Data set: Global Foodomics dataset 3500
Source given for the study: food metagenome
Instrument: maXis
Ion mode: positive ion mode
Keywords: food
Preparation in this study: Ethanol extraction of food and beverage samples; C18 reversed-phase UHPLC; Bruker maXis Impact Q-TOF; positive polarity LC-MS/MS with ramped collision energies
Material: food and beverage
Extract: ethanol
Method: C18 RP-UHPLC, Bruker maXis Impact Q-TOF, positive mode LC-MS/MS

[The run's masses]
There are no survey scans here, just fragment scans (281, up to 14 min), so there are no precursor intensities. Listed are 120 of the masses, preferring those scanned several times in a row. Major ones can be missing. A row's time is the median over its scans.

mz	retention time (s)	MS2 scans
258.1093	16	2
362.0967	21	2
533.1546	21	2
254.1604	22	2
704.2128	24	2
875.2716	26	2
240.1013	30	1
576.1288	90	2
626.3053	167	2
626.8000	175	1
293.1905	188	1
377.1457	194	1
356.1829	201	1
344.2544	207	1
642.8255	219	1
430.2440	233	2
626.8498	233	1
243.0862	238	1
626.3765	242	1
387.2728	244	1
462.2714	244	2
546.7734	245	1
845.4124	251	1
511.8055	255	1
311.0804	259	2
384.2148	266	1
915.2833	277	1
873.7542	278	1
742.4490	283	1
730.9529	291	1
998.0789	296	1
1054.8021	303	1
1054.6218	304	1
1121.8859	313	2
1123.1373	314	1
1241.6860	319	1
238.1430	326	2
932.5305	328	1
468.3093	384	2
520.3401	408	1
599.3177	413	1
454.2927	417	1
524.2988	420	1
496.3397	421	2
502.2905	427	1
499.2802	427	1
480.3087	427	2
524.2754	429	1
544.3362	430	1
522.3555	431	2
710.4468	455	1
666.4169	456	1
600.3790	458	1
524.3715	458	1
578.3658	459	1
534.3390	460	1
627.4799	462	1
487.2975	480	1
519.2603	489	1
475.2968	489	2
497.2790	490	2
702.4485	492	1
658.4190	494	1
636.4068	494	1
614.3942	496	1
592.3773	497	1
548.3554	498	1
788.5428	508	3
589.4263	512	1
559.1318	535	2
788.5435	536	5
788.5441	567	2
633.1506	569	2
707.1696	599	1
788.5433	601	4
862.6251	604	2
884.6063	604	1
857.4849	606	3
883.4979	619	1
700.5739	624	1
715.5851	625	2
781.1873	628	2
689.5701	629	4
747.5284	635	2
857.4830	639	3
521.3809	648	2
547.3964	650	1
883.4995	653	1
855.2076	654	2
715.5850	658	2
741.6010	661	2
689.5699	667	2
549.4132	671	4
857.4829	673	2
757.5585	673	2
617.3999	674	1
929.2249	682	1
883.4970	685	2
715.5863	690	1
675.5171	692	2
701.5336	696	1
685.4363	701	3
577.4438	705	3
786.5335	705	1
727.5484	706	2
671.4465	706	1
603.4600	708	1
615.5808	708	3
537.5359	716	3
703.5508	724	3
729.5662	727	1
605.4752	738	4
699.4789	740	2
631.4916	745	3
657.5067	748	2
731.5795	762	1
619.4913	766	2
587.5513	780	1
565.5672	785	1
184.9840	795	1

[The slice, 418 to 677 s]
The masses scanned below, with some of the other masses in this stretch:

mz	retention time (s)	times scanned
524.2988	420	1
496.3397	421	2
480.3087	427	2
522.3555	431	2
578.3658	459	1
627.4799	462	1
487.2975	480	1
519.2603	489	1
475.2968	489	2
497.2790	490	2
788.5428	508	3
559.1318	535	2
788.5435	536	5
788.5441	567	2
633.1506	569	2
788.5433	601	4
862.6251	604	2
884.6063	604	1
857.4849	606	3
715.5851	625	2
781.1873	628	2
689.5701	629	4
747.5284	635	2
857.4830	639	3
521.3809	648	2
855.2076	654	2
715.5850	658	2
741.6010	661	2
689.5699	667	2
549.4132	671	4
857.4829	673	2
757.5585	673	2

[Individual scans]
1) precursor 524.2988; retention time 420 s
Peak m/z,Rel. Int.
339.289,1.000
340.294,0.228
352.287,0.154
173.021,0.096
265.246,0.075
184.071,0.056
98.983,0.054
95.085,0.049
Composition C24H47NO9P+; not identified further.

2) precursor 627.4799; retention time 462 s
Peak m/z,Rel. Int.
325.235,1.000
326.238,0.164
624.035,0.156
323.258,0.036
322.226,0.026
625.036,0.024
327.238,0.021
Composition C34H68NaO8+; not identified further.

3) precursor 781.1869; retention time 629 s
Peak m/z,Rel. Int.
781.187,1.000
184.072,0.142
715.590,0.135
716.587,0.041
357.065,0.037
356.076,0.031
Reads as siloxane background ion. This scan alone may not settle the call.

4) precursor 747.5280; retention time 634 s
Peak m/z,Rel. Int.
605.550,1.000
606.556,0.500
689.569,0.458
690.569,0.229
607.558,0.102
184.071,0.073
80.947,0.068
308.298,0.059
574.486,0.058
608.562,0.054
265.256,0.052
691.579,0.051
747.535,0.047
Composition C42H77NaO7P+; not identified further. Another ion of the same compound would help confirm this.

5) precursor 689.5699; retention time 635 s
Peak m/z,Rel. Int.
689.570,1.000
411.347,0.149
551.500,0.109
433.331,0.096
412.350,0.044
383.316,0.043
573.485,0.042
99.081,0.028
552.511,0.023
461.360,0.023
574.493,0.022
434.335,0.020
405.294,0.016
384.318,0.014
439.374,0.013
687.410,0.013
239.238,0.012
Likely formula C41H78O6 ([M+Na]+, ion C41H78NaO6+). Class: Glycerolipids.

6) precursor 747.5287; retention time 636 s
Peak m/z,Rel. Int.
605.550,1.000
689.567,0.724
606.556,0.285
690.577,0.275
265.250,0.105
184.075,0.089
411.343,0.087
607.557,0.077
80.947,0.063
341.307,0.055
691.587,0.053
Composition C42H77NaO7P+; not identified further. Another ion of the same compound would help confirm this.

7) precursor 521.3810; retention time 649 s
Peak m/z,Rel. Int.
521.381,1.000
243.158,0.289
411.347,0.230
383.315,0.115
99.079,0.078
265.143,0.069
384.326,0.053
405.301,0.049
Likely formula C29H54O6 ([M+Na]+, ion C29H54NaO6+). This scan alone may not settle the call.

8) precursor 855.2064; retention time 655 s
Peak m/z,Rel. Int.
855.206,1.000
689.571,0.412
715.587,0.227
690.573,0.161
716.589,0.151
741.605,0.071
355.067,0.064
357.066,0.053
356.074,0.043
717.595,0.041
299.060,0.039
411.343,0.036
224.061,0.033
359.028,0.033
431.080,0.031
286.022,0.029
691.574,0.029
Reads as siloxane background ion. This scan alone may not settle the call.

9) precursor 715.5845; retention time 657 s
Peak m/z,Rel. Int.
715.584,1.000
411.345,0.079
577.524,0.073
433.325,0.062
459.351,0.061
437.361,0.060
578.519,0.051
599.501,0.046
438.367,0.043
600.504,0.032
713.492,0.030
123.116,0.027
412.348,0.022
Likely formula C43H80O6 ([M+Na]+, ion C43H80NaO6+).

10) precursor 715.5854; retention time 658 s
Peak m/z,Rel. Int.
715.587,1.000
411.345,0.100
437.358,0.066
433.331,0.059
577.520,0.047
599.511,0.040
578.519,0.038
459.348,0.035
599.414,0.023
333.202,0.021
Ion formula probably C43H80NaO6+.

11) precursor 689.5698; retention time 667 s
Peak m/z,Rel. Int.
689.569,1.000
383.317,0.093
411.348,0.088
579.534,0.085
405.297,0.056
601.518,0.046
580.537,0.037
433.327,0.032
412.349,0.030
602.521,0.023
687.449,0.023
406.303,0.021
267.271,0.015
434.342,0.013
Composition C41H78NaO6+; not identified further.

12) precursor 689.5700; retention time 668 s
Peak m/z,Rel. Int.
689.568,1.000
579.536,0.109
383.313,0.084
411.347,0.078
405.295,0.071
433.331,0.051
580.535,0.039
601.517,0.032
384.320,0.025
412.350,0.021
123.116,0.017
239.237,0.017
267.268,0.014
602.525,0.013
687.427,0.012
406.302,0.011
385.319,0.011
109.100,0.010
Likely formula C41H78O6 ([M+Na]+, ion C41H78NaO6+).

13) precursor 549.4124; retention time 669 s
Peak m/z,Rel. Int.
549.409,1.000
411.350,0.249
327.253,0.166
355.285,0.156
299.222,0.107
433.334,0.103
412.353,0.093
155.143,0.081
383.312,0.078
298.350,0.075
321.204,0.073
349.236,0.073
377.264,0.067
Composition C31H58NaO6+; not identified further.

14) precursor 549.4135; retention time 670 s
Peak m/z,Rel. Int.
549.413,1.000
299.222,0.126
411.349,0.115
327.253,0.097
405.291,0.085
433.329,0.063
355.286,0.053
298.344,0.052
Composition C31H58NaO6+; not identified further. This scan alone may not settle the call.

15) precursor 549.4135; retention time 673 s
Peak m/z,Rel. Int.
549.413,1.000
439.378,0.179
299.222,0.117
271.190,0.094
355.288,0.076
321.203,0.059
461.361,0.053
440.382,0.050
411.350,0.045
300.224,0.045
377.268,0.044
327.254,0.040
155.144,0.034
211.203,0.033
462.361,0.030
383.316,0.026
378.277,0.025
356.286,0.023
Ion formula probably C31H58NaO6+.

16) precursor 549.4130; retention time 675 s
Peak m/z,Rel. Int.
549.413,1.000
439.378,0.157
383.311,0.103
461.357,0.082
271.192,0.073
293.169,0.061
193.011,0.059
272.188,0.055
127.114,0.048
Ion formula probably C31H58NaO6+.

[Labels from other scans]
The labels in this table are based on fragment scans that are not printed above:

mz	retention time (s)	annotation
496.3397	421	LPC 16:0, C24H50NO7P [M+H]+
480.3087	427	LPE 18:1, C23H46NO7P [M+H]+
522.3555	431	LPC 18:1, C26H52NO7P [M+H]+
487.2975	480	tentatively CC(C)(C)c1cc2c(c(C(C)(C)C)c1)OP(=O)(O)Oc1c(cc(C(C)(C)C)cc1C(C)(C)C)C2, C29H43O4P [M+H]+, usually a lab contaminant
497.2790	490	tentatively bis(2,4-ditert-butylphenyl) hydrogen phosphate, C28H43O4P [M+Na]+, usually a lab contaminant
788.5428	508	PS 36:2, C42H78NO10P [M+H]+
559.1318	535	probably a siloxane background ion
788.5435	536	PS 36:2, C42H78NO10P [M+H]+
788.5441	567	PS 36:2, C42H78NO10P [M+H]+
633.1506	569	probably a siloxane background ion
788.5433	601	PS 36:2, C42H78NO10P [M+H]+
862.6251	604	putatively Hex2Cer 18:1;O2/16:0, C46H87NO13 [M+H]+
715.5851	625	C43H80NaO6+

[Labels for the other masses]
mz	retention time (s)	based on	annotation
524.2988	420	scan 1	C24H47NO9P+
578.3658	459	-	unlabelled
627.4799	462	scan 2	C34H68NaO8+
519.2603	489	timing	probably [M+2Na-H]+ of the molecule that gives 497.2790 (C28H43O4P), usually a lab contaminant
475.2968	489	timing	probably [M+H]+ of the molecule that gives 497.2790 (C28H43O4P), usually a lab contaminant
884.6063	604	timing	probably [M+Na]+ of the molecule that gives 862.6251 (putatively Hex2Cer 18:1;O2/16:0)
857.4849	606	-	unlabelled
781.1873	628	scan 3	probably a siloxane background ion
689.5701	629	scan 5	probably C41H78O6 [M+Na]+
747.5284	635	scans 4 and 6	probably C42H77NaO7P+
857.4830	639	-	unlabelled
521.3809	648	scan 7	probably C29H54O6 [M+Na]+
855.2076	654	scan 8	probably a siloxane background ion
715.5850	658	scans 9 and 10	probably C43H80O6 [M+Na]+
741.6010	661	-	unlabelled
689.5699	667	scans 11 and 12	probably C41H78O6 [M+Na]+
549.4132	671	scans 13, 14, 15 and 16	C31H58NaO6+
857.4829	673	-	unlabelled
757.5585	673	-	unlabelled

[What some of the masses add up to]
- At 490 s, 3 masses probably come from one molecule, tentatively bis(2,4-ditert-butylphenyl) hydrogen phosphate (C28H43O4P), usually a lab contaminant: 497.2790 [M+Na]+, 475.2968 [M+H]+ and 519.2603 [M+2Na-H]+.
- At 604 s, 2 masses probably come from one molecule, putatively Hex2Cer 18:1;O2/16:0 (C46H87NO13): 862.6251 [M+H]+ and 884.6063 [M+Na]+.